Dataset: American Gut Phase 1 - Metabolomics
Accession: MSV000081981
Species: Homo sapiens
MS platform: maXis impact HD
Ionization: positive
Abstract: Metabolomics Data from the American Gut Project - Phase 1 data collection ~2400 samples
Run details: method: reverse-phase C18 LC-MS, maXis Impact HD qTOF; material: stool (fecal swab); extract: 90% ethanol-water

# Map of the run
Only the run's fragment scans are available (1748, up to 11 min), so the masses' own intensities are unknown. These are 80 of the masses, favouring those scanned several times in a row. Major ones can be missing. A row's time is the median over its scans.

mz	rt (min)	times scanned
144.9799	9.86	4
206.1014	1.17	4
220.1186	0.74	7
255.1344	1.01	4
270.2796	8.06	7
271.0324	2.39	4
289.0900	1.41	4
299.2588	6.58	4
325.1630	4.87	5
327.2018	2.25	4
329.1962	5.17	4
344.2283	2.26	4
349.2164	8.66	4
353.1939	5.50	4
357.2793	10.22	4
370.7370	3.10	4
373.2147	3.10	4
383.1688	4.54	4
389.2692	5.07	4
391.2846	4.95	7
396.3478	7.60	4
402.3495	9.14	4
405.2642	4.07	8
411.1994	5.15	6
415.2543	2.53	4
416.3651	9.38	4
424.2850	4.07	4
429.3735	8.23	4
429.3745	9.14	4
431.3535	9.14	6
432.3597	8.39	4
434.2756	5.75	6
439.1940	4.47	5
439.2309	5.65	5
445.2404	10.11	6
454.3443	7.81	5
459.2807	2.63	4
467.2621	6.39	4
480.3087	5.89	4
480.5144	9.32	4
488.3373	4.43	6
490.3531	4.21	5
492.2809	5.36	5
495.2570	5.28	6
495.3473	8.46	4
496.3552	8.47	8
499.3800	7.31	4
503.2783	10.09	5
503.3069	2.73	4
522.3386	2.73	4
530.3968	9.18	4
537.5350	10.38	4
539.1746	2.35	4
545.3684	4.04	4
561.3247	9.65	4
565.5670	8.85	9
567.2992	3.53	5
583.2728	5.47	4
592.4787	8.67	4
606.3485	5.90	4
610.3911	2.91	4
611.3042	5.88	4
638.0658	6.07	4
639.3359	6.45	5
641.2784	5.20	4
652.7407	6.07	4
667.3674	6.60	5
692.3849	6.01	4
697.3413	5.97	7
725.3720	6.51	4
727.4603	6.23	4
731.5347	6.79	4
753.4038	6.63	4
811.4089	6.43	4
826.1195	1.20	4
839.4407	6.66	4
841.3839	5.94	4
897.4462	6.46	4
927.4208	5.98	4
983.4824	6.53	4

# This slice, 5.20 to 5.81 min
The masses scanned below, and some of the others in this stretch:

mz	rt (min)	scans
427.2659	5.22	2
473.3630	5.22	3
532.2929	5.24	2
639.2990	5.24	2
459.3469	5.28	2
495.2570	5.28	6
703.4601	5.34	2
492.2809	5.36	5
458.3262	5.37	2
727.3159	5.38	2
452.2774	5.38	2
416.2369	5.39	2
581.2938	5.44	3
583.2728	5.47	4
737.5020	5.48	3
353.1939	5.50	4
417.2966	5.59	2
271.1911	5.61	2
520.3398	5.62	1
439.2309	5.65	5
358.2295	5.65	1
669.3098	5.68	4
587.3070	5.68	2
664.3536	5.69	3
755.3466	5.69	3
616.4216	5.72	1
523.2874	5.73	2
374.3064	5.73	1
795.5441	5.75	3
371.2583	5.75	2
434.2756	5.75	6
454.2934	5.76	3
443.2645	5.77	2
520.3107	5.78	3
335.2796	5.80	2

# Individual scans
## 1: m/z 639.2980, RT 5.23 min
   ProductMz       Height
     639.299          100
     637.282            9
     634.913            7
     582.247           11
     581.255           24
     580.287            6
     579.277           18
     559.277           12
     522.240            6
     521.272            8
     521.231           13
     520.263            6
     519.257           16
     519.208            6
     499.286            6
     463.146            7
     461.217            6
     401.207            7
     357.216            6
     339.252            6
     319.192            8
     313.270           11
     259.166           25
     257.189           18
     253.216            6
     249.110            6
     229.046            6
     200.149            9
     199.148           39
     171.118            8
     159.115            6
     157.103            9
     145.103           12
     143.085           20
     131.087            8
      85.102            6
Tentative composition C30H48NaO13+. This scan alone may not settle the call.
Peak formulas, by exact mass: 639.299: C30H48NaO13+ (precursor); 579.277: C28H44NaO11+ (loss of C2H4O2); 559.277: C27H43O12+ (loss of C3H5NaO); 521.272: C26H42NaO9+; 520.263: C26H41NaO9+•; 519.257: C26H40NaO9+; 519.208: C23H35O13+; 463.146: C19H27O13+; 339.252: C20H35O4+; 319.192: C19H27O4+; 259.166: C15H24NaO2+; 257.189: C16H26NaO+; 253.216: C16H29O2+; 249.110: C12H18NaO4+; 199.148: C15H19+; 171.118: C13H15+; 143.085: C11H11+; 85.102: C6H13+

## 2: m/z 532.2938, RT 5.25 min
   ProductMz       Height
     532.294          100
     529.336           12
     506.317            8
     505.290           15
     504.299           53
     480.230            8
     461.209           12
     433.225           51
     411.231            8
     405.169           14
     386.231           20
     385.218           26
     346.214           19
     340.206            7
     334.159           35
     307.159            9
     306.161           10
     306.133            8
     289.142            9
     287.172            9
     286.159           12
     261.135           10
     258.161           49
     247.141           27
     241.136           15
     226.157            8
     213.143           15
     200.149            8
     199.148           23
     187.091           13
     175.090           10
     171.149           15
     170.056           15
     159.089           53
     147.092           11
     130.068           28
Tentative composition C30H38N5O4+. This scan alone may not settle the call.
Peak formulas, by exact mass: 532.294: C30H38N5O4+ (precursor); 504.299: C29H38N5O3+ (loss of CO); 433.225: C25H29N4O3+ (loss of C5H9NO); 405.169: C23H23N3O4+•; 386.231: C21H30N4O3+•; 385.218: C27H29O2+; 346.214: C19H28N3O3+; 340.206: C25H26N+; 306.161: C19H20N3O+; 306.133: C14H18N4O4+•; 289.142: C15H19N3O3+•; 287.172: C12H23N4O4+; 286.159: C21H20N+; 261.135: C13H17N4O2+; 258.161: C15H20N3O+; 247.141: C9H19N4O4+; 199.148: C15H19+; 171.149: C9H19N2O+; 170.056: C6H8N3O3+; 147.092: C9H11N2+

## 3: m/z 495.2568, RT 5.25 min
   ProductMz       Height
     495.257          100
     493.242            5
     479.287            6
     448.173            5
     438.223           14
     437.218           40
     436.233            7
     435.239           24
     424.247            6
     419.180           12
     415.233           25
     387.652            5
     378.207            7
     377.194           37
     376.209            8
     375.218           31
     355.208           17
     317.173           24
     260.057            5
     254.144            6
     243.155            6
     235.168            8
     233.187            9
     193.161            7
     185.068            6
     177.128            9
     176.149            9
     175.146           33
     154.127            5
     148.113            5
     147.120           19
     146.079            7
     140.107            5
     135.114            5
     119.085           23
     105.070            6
Tentative composition C24H40NaO9+. This scan alone may not settle the call.
Peak formulas, by exact mass: 495.257: C24H40NaO9+ (precursor); 435.239: C24H35O7+; 424.247: C23H36O7+•; 415.233: C21H35O8+ (loss of C3H5NaO); 377.194: C19H30NaO6+; 375.218: C22H31O5+; 317.173: C17H26NaO4+; 235.168: C13H24NaO2+; 177.128: C12H17O+; 119.085: C9H11+; 105.070: C8H9+

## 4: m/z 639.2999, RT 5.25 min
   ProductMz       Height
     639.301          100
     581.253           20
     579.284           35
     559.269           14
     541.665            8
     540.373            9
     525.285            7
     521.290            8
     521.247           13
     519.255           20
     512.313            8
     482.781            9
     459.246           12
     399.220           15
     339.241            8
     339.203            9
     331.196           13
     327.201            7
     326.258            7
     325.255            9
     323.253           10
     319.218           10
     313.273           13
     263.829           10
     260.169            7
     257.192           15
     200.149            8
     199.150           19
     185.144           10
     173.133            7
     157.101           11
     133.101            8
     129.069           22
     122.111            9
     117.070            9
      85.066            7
Tentative composition C30H48NaO13+. This scan alone may not settle the call.

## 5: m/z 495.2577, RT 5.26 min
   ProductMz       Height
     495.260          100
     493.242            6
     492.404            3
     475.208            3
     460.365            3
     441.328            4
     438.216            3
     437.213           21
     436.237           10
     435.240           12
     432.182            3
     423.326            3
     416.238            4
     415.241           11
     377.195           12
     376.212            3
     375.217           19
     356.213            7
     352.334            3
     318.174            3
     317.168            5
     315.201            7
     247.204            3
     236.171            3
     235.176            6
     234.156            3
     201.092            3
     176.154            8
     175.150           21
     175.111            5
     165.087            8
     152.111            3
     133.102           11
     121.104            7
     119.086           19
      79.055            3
Tentative composition C24H40NaO9+.

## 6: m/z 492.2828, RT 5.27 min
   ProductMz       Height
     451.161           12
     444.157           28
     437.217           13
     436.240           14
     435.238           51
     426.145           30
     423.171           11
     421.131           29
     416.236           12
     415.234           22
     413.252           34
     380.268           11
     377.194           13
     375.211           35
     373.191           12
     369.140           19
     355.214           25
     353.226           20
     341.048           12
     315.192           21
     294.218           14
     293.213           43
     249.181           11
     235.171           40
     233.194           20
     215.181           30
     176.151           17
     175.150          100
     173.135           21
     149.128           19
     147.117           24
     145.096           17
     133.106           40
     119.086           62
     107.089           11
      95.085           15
Tentative composition C30H36F2N3O+.
Peak formulas, by exact mass: 435.238: C28H31F2NO+•; 375.211: C26H28FO+; 353.226: C27H29+; 315.192: C21H25F2+; 293.213: C21H27N+•; 175.150: C10H20FO+; 173.135: C10H18FO+; 95.085: C7H11+

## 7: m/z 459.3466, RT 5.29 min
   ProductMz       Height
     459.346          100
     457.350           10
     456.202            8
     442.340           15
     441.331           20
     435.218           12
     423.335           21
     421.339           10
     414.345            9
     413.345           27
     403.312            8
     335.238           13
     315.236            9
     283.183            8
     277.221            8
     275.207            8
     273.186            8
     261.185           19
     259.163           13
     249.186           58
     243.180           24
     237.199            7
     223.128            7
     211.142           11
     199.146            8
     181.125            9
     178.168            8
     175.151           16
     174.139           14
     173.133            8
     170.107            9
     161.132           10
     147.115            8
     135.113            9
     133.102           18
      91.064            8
Tentative composition C29H47O4+.

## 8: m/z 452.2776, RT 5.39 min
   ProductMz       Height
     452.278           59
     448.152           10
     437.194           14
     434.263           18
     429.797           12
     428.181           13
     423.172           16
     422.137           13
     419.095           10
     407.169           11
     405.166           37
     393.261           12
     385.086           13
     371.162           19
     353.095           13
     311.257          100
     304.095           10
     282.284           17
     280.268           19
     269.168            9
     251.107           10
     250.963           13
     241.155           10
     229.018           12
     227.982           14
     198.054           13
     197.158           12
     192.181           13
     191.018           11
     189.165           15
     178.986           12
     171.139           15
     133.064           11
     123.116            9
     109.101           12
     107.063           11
Level 3: LPE 16:1 | C21H42NO7P | [M+H]+.
Peak formulas, by exact mass: 452.278: C21H43NO7P+ (precursor); 189.165: C14H21+; 109.101: C8H13+

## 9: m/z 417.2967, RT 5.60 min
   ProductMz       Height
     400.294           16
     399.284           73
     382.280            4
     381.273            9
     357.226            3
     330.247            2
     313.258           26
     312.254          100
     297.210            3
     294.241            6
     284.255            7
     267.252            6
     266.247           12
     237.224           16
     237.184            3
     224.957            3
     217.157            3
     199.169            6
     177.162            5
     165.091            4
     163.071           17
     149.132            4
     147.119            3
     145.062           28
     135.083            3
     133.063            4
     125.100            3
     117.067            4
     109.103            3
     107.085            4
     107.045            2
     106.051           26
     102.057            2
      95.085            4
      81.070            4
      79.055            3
C21H41N2O6+; most likely C21H40N2O6 as [M+H]+. No structure assigned.
Peak formulas, by exact mass: 312.254: C18H34NO3+; 199.169: C12H23O2+; 163.071: C5H11N2O4+; 145.062: C5H9N2O3+; 106.051: C3H8NO3+; 81.070: C6H9+
Ranked candidates for C21H40N2O6 [M+H]+: CCCCCCCCCCCCCC(O)CC(=O)NCC(=O)NC(CO)C(=O)O (in silico) 20%; CC(C)CCCCCCCCCCC(O)CC(=O)NCC(=O)NC(CO)C(=O)O (in silico) 4%; none of these 76%

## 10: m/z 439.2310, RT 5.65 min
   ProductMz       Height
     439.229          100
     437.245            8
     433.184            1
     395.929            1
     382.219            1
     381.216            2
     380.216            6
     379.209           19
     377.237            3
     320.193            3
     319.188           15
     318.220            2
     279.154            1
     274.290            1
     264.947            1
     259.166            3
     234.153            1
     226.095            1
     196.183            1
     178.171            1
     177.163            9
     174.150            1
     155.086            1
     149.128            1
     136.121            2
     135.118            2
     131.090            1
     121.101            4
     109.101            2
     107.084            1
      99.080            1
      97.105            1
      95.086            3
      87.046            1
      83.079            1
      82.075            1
C21H36NaO8+; most likely C21H36O8 as [M+Na]+. No structure assigned.
Peak formulas, by exact mass: 439.229: C21H36NaO8+ (precursor); 379.209: C19H32NaO6+ (loss of C2H4O2); 319.188: C17H28NaO4+; 155.086: C12H11+; 135.118: C10H15+; 121.101: C9H13+; 109.101: C8H13+; 99.080: C6H11O+; 95.086: C7H11+

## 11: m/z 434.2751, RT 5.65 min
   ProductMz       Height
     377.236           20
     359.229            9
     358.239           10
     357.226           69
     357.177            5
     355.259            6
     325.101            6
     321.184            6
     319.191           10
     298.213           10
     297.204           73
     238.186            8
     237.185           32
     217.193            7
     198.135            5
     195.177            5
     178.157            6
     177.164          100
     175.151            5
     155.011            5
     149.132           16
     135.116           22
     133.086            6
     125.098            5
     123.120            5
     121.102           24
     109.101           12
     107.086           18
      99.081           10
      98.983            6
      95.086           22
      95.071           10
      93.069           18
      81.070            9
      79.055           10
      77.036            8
C21H40NO8+; most likely C21H36O8 as [M+NH4]+. No structure assigned.
Peak formulas, by exact mass: 319.191: C19H27O4+; 237.185: C15H25O2+; 177.164: C13H21+; 149.132: C11H17+; 133.086: C6H13O3+; 121.102: C9H13+; 109.101: C8H13+; 107.086: C8H11+; 99.081: C6H11O+; 95.086: C7H11+; 93.069: C7H9+; 81.070: C6H9+; 79.055: C6H7+
Ranked candidates for C21H36O8 [M+NH4]+: [7-acetyloxy-4,4-bis(3-acetyloxypropyl)heptyl] acetate, CC(=O)OCCCC(CCCOC(C)=O)(CCCOC(C)=O)CCCOC(C)=O 7%; [(2S,3S,4R)-2,3,4-triacetyloxytridecyl] acetate, CCCCCCCCCC(OC(C)=O)C(OC(C)=O)C(COC(C)=O)OC(C)=O 5%; none of these 88%

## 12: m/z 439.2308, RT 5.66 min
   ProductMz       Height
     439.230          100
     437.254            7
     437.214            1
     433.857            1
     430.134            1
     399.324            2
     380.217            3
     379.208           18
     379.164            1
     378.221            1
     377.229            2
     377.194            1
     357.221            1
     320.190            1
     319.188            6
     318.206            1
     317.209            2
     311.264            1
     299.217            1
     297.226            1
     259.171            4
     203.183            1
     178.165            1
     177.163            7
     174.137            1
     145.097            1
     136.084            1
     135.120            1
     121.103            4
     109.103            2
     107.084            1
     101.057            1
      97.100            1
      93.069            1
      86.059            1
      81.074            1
C21H36NaO8+; most likely C21H36O8 as [M+Na]+. No structure assigned.
Peak formulas, by exact mass: 439.230: C21H36NaO8+ (precursor); 379.208: C19H32NaO6+ (loss of C2H4O2); 377.194: C19H30NaO6+ (loss of C2H6O2); 319.188: C17H28NaO4+; 317.209: C18H30NaO3+; 177.163: C13H21+; 93.069: C7H9+

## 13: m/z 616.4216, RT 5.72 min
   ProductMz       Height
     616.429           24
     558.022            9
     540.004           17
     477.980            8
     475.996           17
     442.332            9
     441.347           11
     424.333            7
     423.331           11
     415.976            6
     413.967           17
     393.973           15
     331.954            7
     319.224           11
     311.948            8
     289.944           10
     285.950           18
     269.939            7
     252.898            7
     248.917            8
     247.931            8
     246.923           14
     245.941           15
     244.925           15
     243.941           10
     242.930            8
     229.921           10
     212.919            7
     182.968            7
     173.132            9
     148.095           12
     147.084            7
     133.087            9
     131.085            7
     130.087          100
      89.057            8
Tentative composition C36H58NO7+.

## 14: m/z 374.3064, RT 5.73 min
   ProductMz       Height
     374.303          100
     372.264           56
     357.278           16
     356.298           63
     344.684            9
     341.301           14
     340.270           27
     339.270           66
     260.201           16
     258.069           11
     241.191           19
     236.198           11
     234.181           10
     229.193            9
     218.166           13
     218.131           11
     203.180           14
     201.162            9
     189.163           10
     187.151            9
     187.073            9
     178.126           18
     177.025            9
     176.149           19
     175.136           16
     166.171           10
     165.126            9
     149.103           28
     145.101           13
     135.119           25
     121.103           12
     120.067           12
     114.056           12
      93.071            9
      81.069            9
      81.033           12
Precursor loses H2O + NH3 to 339.270. Small ions: 145.101 C11H13+. Formula: undetermined. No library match.

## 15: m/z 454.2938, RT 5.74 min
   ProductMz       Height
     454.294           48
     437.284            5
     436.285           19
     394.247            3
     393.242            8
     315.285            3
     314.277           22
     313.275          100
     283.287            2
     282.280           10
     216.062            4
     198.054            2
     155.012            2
LPE 16:0, C21H44NO7P, [M+H]+; lysophosphatidylethanolamine by its class-specific fragments. Branching and the place of the chain on the backbone are not determined.
Peak formulas, by exact mass: 454.294: C21H45NO7P+ (precursor); 393.242: C19H38O6P+ (loss of C2H7NO); 313.275: C19H37O3+; 282.280: C18H36NO+

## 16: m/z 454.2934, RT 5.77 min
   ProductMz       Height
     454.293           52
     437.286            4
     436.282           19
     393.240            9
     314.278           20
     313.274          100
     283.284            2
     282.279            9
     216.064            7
LPE 16:0, C21H44NO7P, [M+H]+; lysophosphatidylethanolamine by its class-specific fragments.
Peak formulas, by exact mass: 454.293: C21H45NO7P+ (precursor); 436.282: C21H43NO6P+ (loss of H2O); 393.240: C19H38O6P+ (loss of C2H7NO); 313.274: C19H37O3+; 282.279: C18H36NO+; 216.064: C5H15NO6P+

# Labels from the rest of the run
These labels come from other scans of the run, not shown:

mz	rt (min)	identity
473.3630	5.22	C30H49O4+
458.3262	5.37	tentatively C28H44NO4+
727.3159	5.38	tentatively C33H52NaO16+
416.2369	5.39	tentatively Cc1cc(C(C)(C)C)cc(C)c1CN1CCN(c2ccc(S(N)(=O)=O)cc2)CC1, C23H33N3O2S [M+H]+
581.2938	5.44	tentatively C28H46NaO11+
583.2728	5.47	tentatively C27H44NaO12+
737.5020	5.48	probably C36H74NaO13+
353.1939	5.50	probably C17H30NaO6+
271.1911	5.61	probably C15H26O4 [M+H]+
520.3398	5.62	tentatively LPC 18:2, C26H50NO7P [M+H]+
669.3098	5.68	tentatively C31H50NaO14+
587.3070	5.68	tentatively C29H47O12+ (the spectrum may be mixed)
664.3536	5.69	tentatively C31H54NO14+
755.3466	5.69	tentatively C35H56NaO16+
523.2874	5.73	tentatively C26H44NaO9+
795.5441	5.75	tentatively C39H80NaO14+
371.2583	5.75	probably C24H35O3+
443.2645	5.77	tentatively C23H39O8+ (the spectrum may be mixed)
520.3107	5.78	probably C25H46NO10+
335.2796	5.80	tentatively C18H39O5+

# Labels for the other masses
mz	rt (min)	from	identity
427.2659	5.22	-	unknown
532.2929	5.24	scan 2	tentatively C30H38N5O4+
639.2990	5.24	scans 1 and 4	tentatively C30H48NaO13+
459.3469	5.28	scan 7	tentatively C29H47O4+
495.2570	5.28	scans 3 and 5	tentatively C24H40NaO9+
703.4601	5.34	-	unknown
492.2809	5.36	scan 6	tentatively C30H36F2N3O+
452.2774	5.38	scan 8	LPE 16:1, C21H42NO7P [M+H]+
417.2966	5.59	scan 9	probably C21H40N2O6 [M+H]+
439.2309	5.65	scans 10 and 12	probably C21H36O8 [M+Na]+
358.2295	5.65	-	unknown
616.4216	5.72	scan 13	tentatively C36H58NO7+
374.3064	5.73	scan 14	unknown
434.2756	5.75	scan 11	probably C21H36O8 [M+NH4]+
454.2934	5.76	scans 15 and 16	LPE 16:0, C21H44NO7P [M+H]+